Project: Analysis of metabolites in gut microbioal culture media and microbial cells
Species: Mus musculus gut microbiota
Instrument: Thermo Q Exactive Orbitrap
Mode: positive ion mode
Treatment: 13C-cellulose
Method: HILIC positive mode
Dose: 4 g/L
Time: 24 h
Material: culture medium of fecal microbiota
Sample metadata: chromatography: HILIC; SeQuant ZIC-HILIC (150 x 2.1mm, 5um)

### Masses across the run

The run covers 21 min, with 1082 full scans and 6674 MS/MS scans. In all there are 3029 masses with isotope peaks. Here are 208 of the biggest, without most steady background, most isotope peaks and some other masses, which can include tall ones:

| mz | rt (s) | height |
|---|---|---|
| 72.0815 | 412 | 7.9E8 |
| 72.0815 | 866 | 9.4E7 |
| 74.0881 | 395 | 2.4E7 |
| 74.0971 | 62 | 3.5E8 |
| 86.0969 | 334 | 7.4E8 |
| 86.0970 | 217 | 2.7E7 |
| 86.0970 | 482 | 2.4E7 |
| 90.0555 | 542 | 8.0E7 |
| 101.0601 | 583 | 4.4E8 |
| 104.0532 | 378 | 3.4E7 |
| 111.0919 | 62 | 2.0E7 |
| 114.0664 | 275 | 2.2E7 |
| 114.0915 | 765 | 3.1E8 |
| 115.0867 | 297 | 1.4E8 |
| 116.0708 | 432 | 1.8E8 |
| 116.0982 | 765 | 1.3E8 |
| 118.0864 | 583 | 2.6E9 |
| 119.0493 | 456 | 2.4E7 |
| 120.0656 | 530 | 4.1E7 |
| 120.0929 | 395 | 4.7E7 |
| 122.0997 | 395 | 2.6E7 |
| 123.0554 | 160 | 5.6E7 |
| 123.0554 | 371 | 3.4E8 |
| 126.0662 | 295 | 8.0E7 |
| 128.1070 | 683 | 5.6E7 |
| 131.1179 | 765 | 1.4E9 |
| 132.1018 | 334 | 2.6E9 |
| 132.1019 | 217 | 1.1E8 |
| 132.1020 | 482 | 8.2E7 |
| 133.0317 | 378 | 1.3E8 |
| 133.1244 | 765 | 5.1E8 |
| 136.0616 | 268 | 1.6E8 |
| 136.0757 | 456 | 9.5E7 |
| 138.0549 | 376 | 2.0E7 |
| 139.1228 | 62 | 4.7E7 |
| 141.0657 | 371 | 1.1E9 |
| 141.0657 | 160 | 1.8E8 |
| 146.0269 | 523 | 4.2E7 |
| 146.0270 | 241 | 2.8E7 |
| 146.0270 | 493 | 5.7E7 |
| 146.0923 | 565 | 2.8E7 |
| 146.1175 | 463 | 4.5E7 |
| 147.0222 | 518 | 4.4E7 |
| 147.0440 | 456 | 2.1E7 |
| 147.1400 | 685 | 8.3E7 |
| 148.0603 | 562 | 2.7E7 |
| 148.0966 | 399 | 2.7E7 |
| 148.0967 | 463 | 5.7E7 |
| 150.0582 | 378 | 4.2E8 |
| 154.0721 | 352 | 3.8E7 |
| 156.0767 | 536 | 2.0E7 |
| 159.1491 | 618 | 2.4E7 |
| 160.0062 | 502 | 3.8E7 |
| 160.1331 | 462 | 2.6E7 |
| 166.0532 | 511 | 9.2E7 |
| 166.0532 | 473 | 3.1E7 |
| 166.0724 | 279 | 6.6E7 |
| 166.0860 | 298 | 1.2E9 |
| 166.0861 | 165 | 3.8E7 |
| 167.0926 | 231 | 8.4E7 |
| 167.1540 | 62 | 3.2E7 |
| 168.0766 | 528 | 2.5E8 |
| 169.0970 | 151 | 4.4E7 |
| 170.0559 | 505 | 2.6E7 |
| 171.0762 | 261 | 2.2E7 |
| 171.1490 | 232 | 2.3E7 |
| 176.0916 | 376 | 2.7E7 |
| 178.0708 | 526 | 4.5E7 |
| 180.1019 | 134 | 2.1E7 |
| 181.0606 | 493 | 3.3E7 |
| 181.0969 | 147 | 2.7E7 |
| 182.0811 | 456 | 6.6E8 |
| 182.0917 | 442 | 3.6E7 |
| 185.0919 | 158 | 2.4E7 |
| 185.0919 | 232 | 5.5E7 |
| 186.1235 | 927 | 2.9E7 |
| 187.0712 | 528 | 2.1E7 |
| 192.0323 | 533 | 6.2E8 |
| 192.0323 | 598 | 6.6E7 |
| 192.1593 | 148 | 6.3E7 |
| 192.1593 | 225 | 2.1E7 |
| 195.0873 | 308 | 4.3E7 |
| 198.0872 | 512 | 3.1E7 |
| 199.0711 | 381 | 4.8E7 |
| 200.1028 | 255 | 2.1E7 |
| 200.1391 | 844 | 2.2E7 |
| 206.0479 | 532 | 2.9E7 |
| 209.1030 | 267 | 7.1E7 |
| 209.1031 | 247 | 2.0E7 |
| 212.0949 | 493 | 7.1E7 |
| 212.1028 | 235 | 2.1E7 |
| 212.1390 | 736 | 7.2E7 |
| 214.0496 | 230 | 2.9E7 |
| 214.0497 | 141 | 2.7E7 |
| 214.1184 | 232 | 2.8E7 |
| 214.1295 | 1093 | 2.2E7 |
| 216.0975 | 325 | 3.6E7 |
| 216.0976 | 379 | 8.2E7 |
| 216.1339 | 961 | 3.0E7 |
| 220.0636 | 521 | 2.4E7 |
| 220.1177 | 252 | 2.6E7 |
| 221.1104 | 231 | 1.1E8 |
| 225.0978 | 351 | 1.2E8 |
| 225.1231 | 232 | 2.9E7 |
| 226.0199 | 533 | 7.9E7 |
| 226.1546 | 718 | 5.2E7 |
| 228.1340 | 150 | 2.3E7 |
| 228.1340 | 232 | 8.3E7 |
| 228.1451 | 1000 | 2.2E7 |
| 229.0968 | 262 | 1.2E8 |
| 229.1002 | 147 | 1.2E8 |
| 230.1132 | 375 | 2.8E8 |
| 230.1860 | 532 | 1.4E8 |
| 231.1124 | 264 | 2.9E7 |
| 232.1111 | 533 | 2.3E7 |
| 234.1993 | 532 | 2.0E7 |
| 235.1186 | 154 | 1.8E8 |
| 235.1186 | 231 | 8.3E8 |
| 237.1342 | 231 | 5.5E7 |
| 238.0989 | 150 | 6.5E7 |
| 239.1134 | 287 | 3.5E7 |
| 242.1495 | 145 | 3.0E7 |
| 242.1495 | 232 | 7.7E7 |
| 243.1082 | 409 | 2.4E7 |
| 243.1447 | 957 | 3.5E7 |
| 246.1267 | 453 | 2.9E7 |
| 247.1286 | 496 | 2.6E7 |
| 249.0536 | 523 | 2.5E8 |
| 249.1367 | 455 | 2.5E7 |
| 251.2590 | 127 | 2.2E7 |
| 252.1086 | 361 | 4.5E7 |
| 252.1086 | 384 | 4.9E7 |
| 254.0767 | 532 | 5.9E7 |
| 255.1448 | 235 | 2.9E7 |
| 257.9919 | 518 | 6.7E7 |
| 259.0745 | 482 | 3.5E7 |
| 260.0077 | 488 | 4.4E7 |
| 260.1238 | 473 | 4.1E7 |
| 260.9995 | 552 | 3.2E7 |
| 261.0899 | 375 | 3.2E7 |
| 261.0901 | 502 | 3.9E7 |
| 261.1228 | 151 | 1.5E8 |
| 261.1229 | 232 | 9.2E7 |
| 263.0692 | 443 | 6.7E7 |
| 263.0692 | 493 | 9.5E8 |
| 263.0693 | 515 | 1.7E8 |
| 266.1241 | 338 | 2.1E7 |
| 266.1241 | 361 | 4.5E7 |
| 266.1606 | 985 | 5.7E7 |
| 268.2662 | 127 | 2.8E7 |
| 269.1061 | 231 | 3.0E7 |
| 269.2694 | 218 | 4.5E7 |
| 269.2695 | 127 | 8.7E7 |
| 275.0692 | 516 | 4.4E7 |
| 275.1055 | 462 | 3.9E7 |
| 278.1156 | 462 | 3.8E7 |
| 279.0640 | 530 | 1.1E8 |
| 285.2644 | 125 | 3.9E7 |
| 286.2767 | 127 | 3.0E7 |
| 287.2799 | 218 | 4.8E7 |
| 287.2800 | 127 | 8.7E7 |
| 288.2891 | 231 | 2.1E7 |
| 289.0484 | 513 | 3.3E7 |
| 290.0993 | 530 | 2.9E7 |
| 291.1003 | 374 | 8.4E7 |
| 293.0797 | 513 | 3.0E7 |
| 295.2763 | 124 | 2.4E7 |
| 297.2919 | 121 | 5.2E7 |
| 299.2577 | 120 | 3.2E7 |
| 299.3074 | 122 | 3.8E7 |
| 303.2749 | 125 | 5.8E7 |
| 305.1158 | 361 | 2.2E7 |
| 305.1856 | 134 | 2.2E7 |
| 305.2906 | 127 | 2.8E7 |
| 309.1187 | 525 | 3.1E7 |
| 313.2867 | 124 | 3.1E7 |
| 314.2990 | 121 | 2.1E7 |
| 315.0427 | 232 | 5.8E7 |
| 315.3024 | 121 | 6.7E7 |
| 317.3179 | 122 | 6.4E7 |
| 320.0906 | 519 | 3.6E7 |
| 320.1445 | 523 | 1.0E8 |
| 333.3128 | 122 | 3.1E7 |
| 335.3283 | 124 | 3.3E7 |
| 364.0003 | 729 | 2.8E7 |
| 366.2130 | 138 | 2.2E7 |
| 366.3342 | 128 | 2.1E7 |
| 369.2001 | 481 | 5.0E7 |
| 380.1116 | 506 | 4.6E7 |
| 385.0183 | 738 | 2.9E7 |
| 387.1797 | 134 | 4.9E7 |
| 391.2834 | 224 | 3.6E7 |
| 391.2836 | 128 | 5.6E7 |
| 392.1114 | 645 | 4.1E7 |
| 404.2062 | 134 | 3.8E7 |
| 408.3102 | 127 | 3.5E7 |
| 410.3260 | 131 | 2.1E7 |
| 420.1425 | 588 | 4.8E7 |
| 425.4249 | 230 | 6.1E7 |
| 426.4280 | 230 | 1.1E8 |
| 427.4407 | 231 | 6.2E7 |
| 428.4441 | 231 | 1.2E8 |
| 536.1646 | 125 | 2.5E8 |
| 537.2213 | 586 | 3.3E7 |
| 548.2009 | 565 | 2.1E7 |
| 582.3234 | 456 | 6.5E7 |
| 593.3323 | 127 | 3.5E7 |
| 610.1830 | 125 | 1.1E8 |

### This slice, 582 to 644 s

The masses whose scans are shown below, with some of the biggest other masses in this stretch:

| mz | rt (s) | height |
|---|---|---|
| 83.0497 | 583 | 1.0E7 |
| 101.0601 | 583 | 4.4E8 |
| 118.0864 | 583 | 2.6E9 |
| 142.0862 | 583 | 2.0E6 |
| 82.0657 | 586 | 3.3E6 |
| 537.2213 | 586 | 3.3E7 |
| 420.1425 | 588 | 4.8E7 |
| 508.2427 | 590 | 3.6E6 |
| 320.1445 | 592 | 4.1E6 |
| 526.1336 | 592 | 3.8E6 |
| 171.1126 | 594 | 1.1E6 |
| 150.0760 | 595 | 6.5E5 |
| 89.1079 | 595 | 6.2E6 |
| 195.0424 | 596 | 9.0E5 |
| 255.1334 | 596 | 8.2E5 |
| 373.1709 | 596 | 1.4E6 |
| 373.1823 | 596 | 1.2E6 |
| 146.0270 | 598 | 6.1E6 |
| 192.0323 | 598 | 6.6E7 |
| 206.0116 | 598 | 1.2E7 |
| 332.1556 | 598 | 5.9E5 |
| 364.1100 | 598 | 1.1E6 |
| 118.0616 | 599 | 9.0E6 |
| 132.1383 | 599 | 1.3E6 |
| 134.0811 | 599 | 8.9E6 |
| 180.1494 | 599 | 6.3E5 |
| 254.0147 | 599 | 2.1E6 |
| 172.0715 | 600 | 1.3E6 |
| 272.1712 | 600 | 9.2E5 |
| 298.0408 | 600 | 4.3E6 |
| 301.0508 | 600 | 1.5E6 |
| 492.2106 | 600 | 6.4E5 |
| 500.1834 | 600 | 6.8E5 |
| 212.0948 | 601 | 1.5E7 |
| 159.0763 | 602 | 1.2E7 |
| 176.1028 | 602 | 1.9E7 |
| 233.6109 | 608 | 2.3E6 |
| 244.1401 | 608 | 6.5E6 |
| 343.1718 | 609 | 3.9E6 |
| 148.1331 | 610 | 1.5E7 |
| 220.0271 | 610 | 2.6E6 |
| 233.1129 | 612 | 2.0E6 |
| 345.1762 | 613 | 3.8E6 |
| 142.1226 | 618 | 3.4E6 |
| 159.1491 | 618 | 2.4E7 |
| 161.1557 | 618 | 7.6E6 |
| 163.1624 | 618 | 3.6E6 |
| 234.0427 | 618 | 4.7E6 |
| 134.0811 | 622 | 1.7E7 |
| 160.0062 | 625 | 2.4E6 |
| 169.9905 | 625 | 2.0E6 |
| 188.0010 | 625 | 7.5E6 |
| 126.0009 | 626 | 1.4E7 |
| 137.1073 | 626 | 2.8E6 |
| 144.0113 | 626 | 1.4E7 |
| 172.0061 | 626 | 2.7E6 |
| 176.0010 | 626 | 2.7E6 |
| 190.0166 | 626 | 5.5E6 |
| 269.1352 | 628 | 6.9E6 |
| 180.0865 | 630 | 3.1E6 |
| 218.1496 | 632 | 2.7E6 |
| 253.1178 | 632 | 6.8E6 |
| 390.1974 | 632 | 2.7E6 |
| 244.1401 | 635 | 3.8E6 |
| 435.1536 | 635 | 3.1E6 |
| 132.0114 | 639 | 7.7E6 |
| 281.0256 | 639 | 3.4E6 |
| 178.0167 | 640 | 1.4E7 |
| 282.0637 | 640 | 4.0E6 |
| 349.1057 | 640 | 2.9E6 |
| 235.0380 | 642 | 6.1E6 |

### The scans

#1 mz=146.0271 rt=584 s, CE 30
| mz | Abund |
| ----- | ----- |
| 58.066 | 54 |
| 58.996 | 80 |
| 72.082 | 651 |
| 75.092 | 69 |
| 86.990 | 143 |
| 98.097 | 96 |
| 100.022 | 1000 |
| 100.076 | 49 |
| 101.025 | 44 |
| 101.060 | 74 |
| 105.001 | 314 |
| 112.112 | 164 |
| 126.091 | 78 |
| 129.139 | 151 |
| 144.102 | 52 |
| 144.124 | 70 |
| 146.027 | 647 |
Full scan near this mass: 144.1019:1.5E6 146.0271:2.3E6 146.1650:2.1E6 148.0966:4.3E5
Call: Composition C5H8NO2S+; not identified further. (p = 1.00). Class: Carboxylic acids and derivatives.
Peaks:
  m/z 58.066 C3H8N+ loss of C2O2S
  m/z 58.996 C2H3S+ loss of C3H5NO2
  m/z 86.990 C3H3OS+ loss of C2H5NO
  m/z 100.022 C4H6NS+ loss of CH2O2
  m/z 105.001 C3H5O2S+ loss of C2H3N
  m/z 146.027 C5H8NO2S+ (precursor)

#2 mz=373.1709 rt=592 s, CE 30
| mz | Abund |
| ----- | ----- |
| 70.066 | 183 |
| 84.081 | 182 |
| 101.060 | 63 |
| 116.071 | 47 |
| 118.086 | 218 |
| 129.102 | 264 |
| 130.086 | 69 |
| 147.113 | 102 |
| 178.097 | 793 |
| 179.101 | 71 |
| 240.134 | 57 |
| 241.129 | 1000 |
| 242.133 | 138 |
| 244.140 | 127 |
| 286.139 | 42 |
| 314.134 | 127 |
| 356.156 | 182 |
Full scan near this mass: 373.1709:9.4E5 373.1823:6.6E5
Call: Tentative composition C15H25N4O7+. This spectrum alone may not be enough to confirm it. (p = 0.70).
Peaks:
  m/z 70.066 C4H8N+
  m/z 84.081 C5H10N+
  m/z 101.060 C5H9O2+
  m/z 116.071 C5H10NO2+
  m/z 118.086 C5H12NO2+
  m/z 129.102 C6H13N2O+
  m/z 130.086 C6H12NO2+
  m/z 147.113 C6H15N2O2+
  m/z 178.097 C9H12N3O+
  m/z 240.134 C11H18N3O3+
  m/z 286.139 C12H20N3O5+ loss of C3H5NO2
  m/z 314.134 C13H20N3O6+ loss of C2H5NO
Ranked candidates for C15H24N4O7 [M+H]+:
  PyroGlu-Asp-Lys, NCCCCC(NC(=O)C(CC(=O)O)NC(=O)C1CCC(=O)N1)C(=O)O, p=11%
  other, p=89%

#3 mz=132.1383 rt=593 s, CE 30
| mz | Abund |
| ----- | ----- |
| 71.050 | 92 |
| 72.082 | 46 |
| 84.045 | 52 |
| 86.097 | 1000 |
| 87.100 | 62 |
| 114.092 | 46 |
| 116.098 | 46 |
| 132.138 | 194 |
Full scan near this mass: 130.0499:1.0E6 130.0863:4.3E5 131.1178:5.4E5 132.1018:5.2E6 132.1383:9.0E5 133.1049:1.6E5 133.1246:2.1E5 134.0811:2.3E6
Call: Likely formula C7H17NO ([M+H]+, ion C7H18NO+). (p = 0.75) The spectrum may be mixed.
Peaks:
  m/z 71.050 C4H7O+
  m/z 72.082 C4H10N+ loss of C3H8O
  m/z 86.097 C5H12N+ loss of C2H6O
  m/z 132.138 C7H18NO+ (precursor)

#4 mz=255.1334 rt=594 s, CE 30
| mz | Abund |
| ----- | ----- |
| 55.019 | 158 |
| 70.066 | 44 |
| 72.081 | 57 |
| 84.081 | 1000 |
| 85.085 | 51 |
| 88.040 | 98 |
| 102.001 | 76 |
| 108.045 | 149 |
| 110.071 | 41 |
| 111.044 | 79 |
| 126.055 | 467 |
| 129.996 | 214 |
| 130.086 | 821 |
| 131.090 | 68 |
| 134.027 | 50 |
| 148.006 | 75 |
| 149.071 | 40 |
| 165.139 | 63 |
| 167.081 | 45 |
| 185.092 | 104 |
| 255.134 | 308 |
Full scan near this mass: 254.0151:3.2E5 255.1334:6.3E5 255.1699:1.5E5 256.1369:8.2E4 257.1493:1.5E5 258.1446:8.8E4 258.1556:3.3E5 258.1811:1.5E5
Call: Composition C12H19N2O4+; not identified further. (p = 1.00). Class: Carboxylic acids and derivatives.
Peaks:
  m/z 55.019 C3H3O+
  m/z 70.066 C4H8N+
  m/z 72.081 C4H10N+
  m/z 84.081 C5H10N+
  m/z 88.040 C3H6NO2+
  m/z 108.045 C6H6NO+
  m/z 111.044 C6H7O2+
  m/z 126.055 C6H8NO2+
  m/z 130.086 C6H12NO2+
  m/z 149.071 C8H9N2O+
  m/z 165.139 C10H17N2+ loss of C2H2O4
  m/z 167.081 C8H11N2O2+ loss of C4H8O2
  m/z 185.092 C8H13N2O3+ loss of C4H6O
  m/z 255.134 C12H19N2O4+ (precursor)
Ranked candidates:
  NC(CCCC[n+]1cc(O)cc(CO)c1)C(=O)O as [M]+, p=12%
  Pyridosine, Cc1cc(=O)c(O)cn1CCCCC(N)C(=O)O as [M+H]+, p=10%
  Cc1c(O)c(=O)ccn1CCCCC(N)C(=O)O as [M+H]+, p=4%
  other, p=74%

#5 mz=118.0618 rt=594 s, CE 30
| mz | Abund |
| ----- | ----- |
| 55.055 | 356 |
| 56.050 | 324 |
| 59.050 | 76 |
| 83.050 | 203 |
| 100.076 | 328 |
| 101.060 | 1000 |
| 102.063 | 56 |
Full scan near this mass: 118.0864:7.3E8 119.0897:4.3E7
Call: By mass alone: 59.050 C3H7O+, 56.050 C3H6N+, 55.055 C4H7+. Formula: undetermined. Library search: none. The spectrum may be mixed.

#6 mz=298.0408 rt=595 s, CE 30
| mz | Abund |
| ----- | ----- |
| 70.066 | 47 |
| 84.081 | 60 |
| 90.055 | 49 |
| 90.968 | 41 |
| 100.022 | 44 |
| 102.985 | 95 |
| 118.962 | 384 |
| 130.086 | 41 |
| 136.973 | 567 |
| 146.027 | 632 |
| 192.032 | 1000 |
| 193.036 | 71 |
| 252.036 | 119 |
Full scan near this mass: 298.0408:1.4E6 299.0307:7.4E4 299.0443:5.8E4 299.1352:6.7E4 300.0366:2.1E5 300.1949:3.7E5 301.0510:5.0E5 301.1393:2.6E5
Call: Likely formula C9H15NO6S2 ([M+H]+, ion C9H16NO6S2+). (p = 0.99). Class: Carboxylic acids and derivatives.
Peaks:
  m/z 70.066 C4H8N+
  m/z 84.081 C5H10N+
  m/z 90.055 C3H8NO2+
  m/z 90.968 C2H3S2+
  m/z 100.022 C4H6NS+
  m/z 102.985 C3H3O2S+
  m/z 118.962 C3H3OS2+
  m/z 130.086 C6H12NO2+
  m/z 136.973 C3H5O2S2+
  m/z 146.027 C5H8NO2S+
  m/z 192.032 C6H10NO4S+
  m/z 252.036 C8H14NO4S2+ loss of CH2O2
Ranked candidates for C9H15NO6S2 [M+H]+:
  CC(NC(CSSCCC(=O)O)C(=O)O)C(=O)O (in silico), p=21%
  other, p=79%

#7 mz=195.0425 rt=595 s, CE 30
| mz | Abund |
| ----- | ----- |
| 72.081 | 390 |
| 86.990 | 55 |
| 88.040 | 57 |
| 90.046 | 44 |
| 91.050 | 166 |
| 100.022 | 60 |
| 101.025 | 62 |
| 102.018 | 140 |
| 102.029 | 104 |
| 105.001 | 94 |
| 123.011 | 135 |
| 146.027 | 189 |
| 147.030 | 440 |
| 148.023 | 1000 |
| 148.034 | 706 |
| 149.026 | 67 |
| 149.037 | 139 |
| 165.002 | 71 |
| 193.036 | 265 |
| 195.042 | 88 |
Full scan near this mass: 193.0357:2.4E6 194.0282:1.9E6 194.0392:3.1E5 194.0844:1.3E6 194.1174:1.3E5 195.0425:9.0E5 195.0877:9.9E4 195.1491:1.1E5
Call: By mass alone: 88.040 C3H6NO2+, 72.081 C4H10N+. Formula: undetermined. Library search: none.

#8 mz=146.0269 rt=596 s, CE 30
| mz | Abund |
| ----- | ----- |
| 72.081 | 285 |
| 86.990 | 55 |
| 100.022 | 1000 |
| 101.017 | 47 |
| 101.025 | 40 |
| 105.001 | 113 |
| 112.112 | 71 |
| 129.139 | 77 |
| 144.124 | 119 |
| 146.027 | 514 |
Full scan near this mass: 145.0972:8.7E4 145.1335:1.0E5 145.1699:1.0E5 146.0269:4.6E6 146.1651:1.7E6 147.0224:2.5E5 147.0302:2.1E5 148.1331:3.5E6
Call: Composition C5H8NO2S+; not identified further. (p = 1.00). Class: Carboxylic acids and derivatives.
Peaks:
  m/z 86.990 C3H3OS+ loss of C2H5NO
  m/z 100.022 C4H6NS+ loss of CH2O2
  m/z 105.001 C3H5O2S+ loss of C2H3N
  m/z 146.027 C5H8NO2S+ (precursor)
Ranked candidates:
  2-methylidene-1,3-thiazolidine-4-carboxylic acid, C=C1NC(C(=O)O)CS1 as [M+H]+, p=16%
  N-acetyl-l-cysteine, CC(=O)NC(CS)C(=O)O as [M+H-H2O]+, p=5%
  3,4-dihydro-2H-1,4-thiazine-3-carboxylic acid, O=C(O)C1CSC=CN1 as [M+H]+ (in silico), p=3%
  other, p=76%

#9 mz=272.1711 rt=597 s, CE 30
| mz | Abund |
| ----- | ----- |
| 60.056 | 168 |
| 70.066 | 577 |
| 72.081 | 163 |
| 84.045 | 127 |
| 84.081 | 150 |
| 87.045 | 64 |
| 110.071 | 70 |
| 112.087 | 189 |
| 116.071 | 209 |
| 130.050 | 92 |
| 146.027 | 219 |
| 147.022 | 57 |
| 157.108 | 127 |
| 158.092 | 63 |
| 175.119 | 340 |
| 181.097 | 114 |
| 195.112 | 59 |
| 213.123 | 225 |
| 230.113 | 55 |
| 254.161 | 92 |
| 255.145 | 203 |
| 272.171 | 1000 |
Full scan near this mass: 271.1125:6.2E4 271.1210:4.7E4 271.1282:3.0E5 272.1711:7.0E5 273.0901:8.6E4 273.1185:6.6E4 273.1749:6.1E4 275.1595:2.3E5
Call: Tentative: Prolylarginine (C11H21N5O3, [M+H]+), C1CCC(C(=O)NC(CCCNC(=N)N)C(=O)O)N1, or a close isomer. (Organic acids and derivatives > Carboxylic acids and derivatives).
Peaks:
  m/z 70.066 C4H8N+
  m/z 72.081 C4H10N+
  m/z 84.045 C4H6NO+
  m/z 84.081 C5H10N+
  m/z 110.071 C5H8N3+
  m/z 112.087 C5H10N3+
  m/z 116.071 C5H10NO2+
  m/z 130.050 C5H8NO3+
  m/z 157.108 C6H13N4O+
  m/z 158.092 C6H12N3O2+
  m/z 175.119 C6H15N4O2+ loss of C5H7NO
  m/z 195.112 C10H15N2O2+ loss of CH7N3O
  m/z 213.123 C10H17N2O3+ loss of CH5N3
  m/z 254.161 C11H20N5O2+ loss of H2O
  m/z 255.145 C11H19N4O3+ loss of NH3
  m/z 272.171 C11H22N5O3+ (precursor)

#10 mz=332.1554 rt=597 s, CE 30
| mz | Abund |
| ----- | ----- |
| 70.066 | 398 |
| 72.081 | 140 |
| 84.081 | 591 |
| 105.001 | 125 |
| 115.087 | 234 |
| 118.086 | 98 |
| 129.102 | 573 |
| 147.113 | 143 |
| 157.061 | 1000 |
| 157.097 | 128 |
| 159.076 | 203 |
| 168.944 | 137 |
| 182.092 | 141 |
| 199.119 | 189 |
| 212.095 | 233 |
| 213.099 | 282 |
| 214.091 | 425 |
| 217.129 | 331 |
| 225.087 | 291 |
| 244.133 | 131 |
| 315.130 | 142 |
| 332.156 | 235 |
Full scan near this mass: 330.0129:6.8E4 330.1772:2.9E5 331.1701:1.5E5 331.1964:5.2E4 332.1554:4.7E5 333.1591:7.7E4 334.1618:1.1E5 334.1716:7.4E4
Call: Precursor loses NH3 to 315.130. By mass alone: 159.076 C6H11N2O3+, 157.061 C6H9N2O3+, 147.113 C6H15N2O2+, 118.086 C5H12NO2+, 115.087 C5H11N2O+, 84.081 C5H10N+, 72.081 C4H10N+, 70.066 C4H8N+. Commonly read as 84.081 (lysine or pipecolate immonium), 70.066 (proline immonium), though other structures fit. Formula: undetermined. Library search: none.

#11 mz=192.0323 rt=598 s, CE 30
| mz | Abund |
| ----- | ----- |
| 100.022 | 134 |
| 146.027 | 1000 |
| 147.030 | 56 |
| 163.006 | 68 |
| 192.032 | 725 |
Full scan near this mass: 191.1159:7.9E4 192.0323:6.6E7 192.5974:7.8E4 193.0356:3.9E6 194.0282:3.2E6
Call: Composition C6H10NO4S+; not identified further. (p = 1.00). Class: Carboxylic acids and derivatives.
Peaks:
  m/z 100.022 C4H6NS+ loss of C2H4O4
  m/z 146.027 C5H8NO2S+ loss of CH2O2
  m/z 163.006 C5H7O4S+ loss of CH3N
  m/z 192.032 C6H10NO4S+ (precursor)

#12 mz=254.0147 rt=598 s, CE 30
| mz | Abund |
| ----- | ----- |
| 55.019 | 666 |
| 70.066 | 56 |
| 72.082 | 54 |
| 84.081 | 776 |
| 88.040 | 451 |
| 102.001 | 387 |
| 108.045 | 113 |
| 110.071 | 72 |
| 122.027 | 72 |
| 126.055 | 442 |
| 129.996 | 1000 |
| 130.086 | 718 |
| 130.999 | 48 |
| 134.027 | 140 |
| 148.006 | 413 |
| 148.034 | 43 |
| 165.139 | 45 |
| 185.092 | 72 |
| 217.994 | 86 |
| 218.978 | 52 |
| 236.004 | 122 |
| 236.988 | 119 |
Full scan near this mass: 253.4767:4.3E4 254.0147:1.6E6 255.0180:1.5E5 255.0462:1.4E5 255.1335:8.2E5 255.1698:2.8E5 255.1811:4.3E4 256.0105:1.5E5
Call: Likely formula C7H11NO5S2 ([M+H]+, ion C7H12NO5S2+). (p = 0.94).
Peaks:
  m/z 55.019 C3H3O+
  m/z 70.066 C4H8N+
  m/z 72.082 C4H10N+
  m/z 84.081 C5H10N+
  m/z 88.040 C3H6NO2+
  m/z 102.001 C3H4NOS+
  m/z 108.045 C6H6NO+
  m/z 122.027 C3H8NO2S+
  m/z 126.055 C6H8NO2+
  m/z 129.996 C4H4NO2S+
  m/z 130.086 C6H12NO2+
  m/z 134.027 C4H8NO2S+
  m/z 148.006 C4H6NO3S+
  m/z 217.994 C7H8NO3S2+ loss of 2 H2O
  m/z 218.978 C7H7O4S2+ loss of H2O + NH3
  m/z 236.004 C7H10NO4S2+ loss of H2O
  m/z 236.988 C7H9O5S2+ loss of NH3

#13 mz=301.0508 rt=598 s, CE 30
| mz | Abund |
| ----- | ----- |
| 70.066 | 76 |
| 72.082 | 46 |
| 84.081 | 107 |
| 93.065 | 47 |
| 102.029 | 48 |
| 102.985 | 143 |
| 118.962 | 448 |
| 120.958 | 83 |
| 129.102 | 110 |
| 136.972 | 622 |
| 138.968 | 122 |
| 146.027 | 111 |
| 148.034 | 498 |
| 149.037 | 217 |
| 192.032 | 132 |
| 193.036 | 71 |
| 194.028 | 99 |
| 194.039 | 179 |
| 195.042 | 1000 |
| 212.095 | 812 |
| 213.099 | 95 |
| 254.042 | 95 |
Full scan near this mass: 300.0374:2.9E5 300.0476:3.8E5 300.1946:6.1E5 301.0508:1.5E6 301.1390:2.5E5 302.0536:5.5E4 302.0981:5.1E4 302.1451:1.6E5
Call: By mass alone: 84.081 C5H10N+, 70.066 C4H8N+. Formula: undetermined. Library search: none.

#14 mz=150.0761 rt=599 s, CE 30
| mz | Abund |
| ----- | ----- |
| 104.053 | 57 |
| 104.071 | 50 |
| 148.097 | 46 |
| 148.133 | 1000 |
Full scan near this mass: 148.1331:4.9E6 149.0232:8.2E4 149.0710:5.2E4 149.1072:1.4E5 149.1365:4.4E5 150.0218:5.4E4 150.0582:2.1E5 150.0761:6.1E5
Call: Composition C5H12NO4+; not identified further. Some main peaks are unassigned, so the spectrum may be mixed.

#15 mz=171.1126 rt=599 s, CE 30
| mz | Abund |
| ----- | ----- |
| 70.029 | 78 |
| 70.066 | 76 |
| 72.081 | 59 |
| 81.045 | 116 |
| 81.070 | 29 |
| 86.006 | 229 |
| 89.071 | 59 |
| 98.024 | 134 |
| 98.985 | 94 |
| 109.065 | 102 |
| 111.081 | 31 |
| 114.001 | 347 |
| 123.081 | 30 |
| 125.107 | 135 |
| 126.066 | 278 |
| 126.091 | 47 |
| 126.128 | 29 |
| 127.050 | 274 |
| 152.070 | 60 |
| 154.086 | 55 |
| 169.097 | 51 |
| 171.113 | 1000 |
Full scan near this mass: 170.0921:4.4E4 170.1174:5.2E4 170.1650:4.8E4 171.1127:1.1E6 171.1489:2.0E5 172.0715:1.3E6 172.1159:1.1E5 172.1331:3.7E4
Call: Likely formula C8H14N2O2 ([M+H]+, ion C8H15N2O2+). (p = 0.82).
Peaks:
  m/z 70.029 C3H4NO+
  m/z 70.066 C4H8N+
  m/z 72.081 C4H10N+ loss of C4H5NO2
  m/z 81.045 C4H5N2+ loss of C4H10O2
  m/z 81.070 C6H9+ loss of C2H6N2O2
  m/z 89.071 C3H9N2O+ loss of C5H6O
  m/z 98.024 C4H4NO2+ loss of C4H11N
  m/z 109.065 C7H9O+ loss of CH6N2O
  m/z 111.081 C7H11O+ loss of CH4N2O
  m/z 125.107 C7H13N2+ loss of CH2O2
  m/z 126.091 C7H12NO+ loss of CH3NO
  m/z 127.050 C5H7N2O2+ loss of C3H8
  m/z 154.086 C8H12NO2+ loss of NH3
  m/z 171.113 C8H15N2O2+ (precursor)
Ranked candidates for C8H14N2O2 [M+H]+:
  2-methyl-5-propan-2-yl-2,5-dihydropyrazine-3,6-diol, CC1N=C(O)C(C(C)C)N=C1O, p=7%
  1,5-diazecane-2,6-dione, O=C1CCCCNC(=O)CCN1, p=3%
  other, p=90%

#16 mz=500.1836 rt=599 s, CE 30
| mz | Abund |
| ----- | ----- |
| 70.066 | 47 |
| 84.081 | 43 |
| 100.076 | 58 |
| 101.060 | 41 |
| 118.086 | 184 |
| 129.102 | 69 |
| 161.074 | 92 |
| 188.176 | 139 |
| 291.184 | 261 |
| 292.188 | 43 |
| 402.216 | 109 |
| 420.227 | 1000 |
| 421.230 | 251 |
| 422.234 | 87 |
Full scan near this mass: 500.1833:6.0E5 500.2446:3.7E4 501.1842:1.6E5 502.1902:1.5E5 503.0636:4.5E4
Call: Precursor loses SO3 to 420.227. By mass alone: 118.086 C5H12NO2+, 100.076 C5H10NO+. Formula: undetermined. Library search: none.

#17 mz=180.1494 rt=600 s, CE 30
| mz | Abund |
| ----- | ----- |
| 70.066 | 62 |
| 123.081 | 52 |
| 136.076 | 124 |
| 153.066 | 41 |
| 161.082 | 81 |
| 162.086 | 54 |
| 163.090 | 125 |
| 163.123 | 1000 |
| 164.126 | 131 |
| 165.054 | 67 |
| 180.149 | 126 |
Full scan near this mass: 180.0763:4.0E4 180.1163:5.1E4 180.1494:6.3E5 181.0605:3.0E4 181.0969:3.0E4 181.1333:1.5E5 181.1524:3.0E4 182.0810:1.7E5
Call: Tentative composition C10H18N3+. This ion alone may not settle the call. (p = 0.73).
Peaks:
  m/z 70.066 C4H8N+
  m/z 163.123 C10H15N2+ loss of NH3
  m/z 180.149 C10H18N3+ (precursor)

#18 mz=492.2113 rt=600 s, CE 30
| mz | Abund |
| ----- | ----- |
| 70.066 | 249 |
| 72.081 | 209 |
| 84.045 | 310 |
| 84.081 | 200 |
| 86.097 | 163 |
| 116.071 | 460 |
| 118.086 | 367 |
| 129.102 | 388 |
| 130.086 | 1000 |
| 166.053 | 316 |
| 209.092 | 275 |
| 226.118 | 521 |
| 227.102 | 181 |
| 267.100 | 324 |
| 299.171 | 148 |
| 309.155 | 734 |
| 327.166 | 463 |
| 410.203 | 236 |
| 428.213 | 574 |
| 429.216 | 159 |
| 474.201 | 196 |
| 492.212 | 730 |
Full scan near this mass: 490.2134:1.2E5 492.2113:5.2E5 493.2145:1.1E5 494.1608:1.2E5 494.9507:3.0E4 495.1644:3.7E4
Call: Precursor loses H2O to 474.201. By mass alone: 118.086 C5H12NO2+, 116.071 C5H10NO2+, 86.097 C5H12N+, 84.081 C5H10N+, 84.045 C4H6NO+, 72.081 C4H10N+, 70.066 C4H8N+. Commonly read as 86.097 (leucine or isoleucine immonium), 84.081 (lysine or pipecolate immonium), 84.045 (glutamate or glutamine fragment), though other structures fit. Ranked ion formulas (unconfirmed): C25H32F2N3O3S+ 0.41. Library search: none.

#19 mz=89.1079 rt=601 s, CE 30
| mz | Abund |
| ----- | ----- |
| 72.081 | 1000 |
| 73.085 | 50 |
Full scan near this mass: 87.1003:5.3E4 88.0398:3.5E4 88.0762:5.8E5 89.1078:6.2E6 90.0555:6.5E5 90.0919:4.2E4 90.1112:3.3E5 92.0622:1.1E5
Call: Likely Putrescine, NCCCCN (C4H12N2, [M+H]+). (p = 0.84). Class: Organonitrogen compounds. This scan alone may not settle the call.
Peaks:
  m/z 72.081 C4H10N+ loss of NH3
Ranked candidates for C4H12N2 [M+H]+:
  Putrescine, NCCCCN, p=84%
  other, p=16%

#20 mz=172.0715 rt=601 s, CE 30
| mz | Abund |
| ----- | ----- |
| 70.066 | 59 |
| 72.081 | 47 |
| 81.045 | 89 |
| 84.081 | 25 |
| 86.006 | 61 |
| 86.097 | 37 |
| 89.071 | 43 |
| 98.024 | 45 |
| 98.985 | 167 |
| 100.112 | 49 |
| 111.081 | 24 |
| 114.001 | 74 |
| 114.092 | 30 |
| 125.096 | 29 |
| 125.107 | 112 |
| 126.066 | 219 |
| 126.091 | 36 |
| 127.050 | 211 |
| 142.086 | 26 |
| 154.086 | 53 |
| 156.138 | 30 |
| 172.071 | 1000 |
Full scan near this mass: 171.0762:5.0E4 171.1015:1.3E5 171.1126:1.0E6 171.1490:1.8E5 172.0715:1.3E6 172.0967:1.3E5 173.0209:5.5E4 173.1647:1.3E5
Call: Composition C6H10N3O3+; not identified further. (p = 0.99).
Peaks:
  m/z 70.066 C4H8N+
  m/z 72.081 C4H10N+ loss of C2N2O3
  m/z 81.045 C4H5N2+ loss of C2H5NO3
  m/z 84.081 C5H10N+ loss of CN2O3
  m/z 89.071 C3H9N2O+ loss of C3HNO2
  m/z 98.024 C4H4NO2+ loss of C2H6N2O
  m/z 126.066 C5H8N3O+ loss of CH2O2
  m/z 127.050 C5H7N2O2+ loss of CH3NO
  m/z 172.071 C6H10N3O3+ (precursor)

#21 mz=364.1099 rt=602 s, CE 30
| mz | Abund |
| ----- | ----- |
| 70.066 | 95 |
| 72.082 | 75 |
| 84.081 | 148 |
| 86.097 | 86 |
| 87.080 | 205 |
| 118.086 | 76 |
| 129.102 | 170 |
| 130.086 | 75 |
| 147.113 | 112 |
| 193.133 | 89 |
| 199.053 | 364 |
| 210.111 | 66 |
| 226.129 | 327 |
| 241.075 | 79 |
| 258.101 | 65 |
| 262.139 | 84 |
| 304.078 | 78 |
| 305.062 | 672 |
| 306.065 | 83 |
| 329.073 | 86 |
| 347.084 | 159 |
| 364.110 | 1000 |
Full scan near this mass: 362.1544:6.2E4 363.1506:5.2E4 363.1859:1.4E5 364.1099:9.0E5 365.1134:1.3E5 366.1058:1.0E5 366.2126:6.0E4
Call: Precursor loses NH3 to 347.084, H2O + NH3 to 329.073. Ranked ion formulas (unconfirmed): C17H16F2N3O4+ 0.68. The first would be C17H15F2N3O4 as [M+H]+. Under C17H16F2N3O4+: assigned product ions: 347.084 C17H13F2N2O4+, 329.073 C17H11F2N2O3+, 305.062 C16H11F2O4+, 304.078 C16H12F2NO3+, 130.086 C6H12NO2+, 118.086 C5H12NO2+, 86.097 C5H12N+, 84.081 C5H10N+, 72.082 C4H10N+, 70.066 C4H8N+. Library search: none.

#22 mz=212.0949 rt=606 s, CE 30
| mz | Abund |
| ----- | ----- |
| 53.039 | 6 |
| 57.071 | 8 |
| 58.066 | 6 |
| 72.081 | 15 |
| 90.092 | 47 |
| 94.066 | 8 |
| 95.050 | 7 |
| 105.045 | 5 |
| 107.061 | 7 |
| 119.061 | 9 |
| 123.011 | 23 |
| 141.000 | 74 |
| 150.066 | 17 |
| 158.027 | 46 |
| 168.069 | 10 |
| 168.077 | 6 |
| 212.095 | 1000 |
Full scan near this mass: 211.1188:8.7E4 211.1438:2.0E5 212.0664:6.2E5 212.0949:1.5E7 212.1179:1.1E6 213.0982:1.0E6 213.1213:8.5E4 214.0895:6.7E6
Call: Tentative composition C7H18NO4S+.

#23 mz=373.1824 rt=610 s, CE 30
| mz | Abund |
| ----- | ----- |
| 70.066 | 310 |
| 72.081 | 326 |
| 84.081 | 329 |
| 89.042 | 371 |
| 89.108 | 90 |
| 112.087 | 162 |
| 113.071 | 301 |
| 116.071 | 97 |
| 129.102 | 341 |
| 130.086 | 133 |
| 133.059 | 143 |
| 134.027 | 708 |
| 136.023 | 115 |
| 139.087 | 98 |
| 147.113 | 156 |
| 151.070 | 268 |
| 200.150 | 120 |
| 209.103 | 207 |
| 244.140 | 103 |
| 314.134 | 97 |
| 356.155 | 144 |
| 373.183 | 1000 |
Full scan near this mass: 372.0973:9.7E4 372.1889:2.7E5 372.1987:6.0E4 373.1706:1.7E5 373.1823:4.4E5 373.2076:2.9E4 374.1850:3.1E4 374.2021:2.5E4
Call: Precursor loses NH3 to 356.155, C5H7NO3 to 244.140. By mass alone: 147.113 C6H15N2O2+, 116.071 C5H10NO2+, 113.071 C5H9N2O+, 89.108 C4H13N2+, 84.081 C5H10N+, 72.081 C4H10N+, 70.066 C4H8N+. Commonly read as 84.081 (lysine or pipecolate immonium), 70.066 (proline immonium), though other structures fit. Formula: undetermined. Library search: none.

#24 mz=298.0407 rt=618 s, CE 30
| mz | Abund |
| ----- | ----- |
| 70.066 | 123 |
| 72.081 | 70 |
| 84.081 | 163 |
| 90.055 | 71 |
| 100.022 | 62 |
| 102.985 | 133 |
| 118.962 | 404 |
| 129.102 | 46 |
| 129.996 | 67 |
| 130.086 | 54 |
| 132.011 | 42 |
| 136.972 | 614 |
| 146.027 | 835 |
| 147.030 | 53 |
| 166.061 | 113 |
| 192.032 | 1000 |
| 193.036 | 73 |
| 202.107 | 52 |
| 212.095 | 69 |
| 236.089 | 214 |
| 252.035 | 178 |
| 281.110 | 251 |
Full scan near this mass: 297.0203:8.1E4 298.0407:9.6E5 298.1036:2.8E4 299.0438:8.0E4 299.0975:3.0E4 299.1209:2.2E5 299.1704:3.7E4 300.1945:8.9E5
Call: Likely formula C9H15NO6S2 ([M+H]+, ion C9H16NO6S2+). (p = 0.97).
Peaks:
  m/z 70.066 C4H8N+
  m/z 72.081 C4H10N+
  m/z 84.081 C5H10N+
  m/z 90.055 C3H8NO2+
  m/z 100.022 C4H6NS+
  m/z 102.985 C3H3O2S+
  m/z 118.962 C3H3OS2+
  m/z 129.996 C4H4NO2S+
  m/z 130.086 C6H12NO2+
  m/z 132.011 C4H6NO2S+
  m/z 136.972 C3H5O2S2+
  m/z 146.027 C5H8NO2S+
  m/z 192.032 C6H10NO4S+
  m/z 202.107 C9H16NO4+ loss of O2S2
  m/z 252.035 C8H14NO4S2+ loss of CH2O2
Ranked candidates for C9H15NO6S2 [M+H]+:
  CC(NC(CSSCCC(=O)O)C(=O)O)C(=O)O (in silico), p=21%
  other, p=79%

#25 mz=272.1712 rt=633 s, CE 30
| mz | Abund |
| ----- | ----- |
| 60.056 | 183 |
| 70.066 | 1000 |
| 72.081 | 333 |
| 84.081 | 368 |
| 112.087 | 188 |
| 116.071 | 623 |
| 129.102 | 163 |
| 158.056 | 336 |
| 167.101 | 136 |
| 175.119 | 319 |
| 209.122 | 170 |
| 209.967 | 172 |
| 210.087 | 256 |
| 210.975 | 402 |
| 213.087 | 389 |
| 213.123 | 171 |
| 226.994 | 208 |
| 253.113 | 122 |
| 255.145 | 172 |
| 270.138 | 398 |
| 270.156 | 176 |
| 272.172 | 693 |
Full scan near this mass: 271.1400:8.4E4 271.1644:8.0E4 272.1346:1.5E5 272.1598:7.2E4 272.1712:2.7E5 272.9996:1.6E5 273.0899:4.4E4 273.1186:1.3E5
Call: Tentative composition C11H22N5O3+. (p = 0.88). Class: Carboxylic acids and derivatives.
Peaks:
  m/z 70.066 C4H8N+
  m/z 72.081 C4H10N+
  m/z 84.081 C5H10N+
  m/z 112.087 C5H10N3+
  m/z 116.071 C5H10NO2+
  m/z 129.102 C6H13N2O+
  m/z 158.056 C5H8N3O3+
  m/z 175.119 C6H15N4O2+ loss of C5H7NO
  m/z 213.123 C10H17N2O3+ loss of CH5N3
  m/z 255.145 C11H19N4O3+ loss of NH3
  m/z 272.172 C11H22N5O3+ (precursor)
Ranked candidates for C11H21N5O3 [M+H]+:
  NC(N)=NCCCC(N)C(=O)N1CCCC1C(=O)O, p=20%
  Prolylarginine, N=C(N)NCCCC(NC(=O)C1CCCN1)C(=O)O, p=12%
  other, p=68%

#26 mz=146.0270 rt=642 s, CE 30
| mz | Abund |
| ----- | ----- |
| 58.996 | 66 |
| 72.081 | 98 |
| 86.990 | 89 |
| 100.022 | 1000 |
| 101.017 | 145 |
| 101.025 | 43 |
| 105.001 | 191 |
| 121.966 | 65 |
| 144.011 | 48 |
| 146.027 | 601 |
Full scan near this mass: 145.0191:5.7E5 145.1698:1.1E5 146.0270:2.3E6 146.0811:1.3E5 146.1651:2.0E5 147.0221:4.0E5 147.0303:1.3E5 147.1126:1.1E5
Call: Likely formula C5H7NO2S ([M+H]+, ion C5H8NO2S+). (p = 0.70).
Peaks:
  m/z 58.996 C2H3S+ loss of C3H5NO2
  m/z 86.990 C3H3OS+ loss of C2H5NO
  m/z 100.022 C4H6NS+ loss of CH2O2
  m/z 105.001 C3H5O2S+ loss of C2H3N
  m/z 146.027 C5H8NO2S+ (precursor)
Ranked candidates:
  2-methyl-4,5-dihydro-1,3-thiazole-4-carboxylic acid, CC1=NC(C(=O)O)CS1 as [M+H]+, p=15%
  N-acetyl-l-cysteine, CC(=O)NC(CS)C(=O)O as [M+H-H2O]+, p=7%
  2-(ethynylamino)-3-sulfanylpropanoic acid, C#CNC(CS)C(=O)O as [M+H]+, p=4%
  3,4-dihydro-2H-1,4-thiazine-3-carboxylic acid, O=C(O)C1CSC=CN1 as [M+H]+ (in silico), p=3%
  other, p=71%

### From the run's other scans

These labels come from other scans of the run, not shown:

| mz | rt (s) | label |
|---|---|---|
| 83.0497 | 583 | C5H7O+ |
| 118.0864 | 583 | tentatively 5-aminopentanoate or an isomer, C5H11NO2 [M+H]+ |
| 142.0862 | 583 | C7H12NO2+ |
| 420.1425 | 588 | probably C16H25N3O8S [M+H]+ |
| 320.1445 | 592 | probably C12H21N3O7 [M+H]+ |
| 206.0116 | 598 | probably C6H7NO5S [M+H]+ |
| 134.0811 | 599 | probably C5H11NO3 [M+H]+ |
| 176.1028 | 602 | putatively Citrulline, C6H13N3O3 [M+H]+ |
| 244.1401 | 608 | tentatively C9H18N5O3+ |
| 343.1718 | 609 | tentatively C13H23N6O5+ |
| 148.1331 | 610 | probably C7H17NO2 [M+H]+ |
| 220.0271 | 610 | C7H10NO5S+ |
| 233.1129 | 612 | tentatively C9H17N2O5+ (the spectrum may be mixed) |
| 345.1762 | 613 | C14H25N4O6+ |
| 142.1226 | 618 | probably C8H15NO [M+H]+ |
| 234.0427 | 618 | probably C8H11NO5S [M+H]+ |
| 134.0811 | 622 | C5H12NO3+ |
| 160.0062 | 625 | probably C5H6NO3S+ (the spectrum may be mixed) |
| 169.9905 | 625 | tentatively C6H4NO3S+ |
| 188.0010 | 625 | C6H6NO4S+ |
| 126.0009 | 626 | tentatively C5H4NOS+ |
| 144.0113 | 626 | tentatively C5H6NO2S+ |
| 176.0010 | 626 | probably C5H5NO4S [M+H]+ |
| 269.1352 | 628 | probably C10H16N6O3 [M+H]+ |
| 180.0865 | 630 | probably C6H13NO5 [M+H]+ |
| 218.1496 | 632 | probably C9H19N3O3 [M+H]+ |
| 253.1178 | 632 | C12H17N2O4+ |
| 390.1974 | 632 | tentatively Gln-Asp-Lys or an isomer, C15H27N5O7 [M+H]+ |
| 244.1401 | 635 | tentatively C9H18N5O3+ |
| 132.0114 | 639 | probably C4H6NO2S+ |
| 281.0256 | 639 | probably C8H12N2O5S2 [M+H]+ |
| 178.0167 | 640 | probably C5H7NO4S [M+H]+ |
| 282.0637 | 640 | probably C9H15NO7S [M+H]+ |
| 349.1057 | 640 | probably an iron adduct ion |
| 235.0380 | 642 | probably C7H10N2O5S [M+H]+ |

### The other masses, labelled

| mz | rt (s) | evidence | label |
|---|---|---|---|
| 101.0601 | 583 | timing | probably [M+H-NH3]+ of the molecule that gives 118.0864 (tentatively 5-aminopentanoate or an isomer) |
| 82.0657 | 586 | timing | probably [M+H-2H2O]+ of the molecule that gives 118.0864 (tentatively 5-aminopentanoate or an isomer) |
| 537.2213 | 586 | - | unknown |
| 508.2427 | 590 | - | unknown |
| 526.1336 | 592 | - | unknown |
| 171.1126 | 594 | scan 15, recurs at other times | probably C8H14N2O2 [M+H]+ (perhaps background, or a peak's tail) |
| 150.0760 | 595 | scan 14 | probably C5H12NO4+ (the spectrum may be mixed) |
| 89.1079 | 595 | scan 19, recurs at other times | likely Putrescine, C4H12N2 [M+H]+ (perhaps background, or a peak's tail) |
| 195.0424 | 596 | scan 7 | unknown |
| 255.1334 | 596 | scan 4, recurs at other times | C12H19N2O4+ (perhaps background, or a peak's tail) |
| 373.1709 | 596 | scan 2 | tentatively C15H25N4O7+ |
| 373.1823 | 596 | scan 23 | unknown |
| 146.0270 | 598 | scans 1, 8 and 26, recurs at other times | probably C5H7NO2S [M+H]+ (perhaps background, or a peak's tail) |
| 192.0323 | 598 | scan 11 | C6H10NO4S+ |
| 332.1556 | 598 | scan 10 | unknown |
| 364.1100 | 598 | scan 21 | unknown |
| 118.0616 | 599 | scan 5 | unknown |
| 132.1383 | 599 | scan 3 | probably C7H17NO [M+H]+ (the spectrum may be mixed) |
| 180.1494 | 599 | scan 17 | tentatively C10H18N3+ |
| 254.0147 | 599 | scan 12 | probably C7H11NO5S2 [M+H]+ |
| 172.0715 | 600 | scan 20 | C6H10N3O3+ |
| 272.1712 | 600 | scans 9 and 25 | tentatively Prolylarginine or an isomer, C11H21N5O3 [M+H]+ |
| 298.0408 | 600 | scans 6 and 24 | probably C9H15NO6S2 [M+H]+ |
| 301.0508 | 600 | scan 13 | unknown |
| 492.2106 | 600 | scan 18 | unknown |
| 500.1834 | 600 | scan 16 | unknown |
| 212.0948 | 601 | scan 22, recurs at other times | tentatively C7H18NO4S+ (perhaps background, or a peak's tail) |
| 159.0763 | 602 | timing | probably [M+H-NH3]+ of the molecule that gives 176.1028 (putatively Citrulline) |
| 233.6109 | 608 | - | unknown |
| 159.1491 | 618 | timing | probably [M+NH4]+ of the molecule that gives 142.1226 (C8H15NO) |
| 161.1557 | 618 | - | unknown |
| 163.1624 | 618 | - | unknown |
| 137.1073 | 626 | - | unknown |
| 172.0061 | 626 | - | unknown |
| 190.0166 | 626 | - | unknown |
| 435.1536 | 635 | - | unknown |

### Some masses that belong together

- At 583 s, 3 masses probably come from one molecule, tentatively 5-aminopentanoate or an isomer (C5H11NO2): 118.0864 [M+H]+, 82.0657 [M+H-2H2O]+ and 101.0601 [M+H-NH3]+.
- At 602 s, 2 masses probably come from one molecule, putatively Citrulline (C6H13N3O3): 176.1028 [M+H]+ and 159.0763 [M+H-NH3]+.
- At 618 s, 2 masses probably come from one molecule, C8H15NO: 142.1226 [M+H]+ and 159.1491 [M+NH4]+.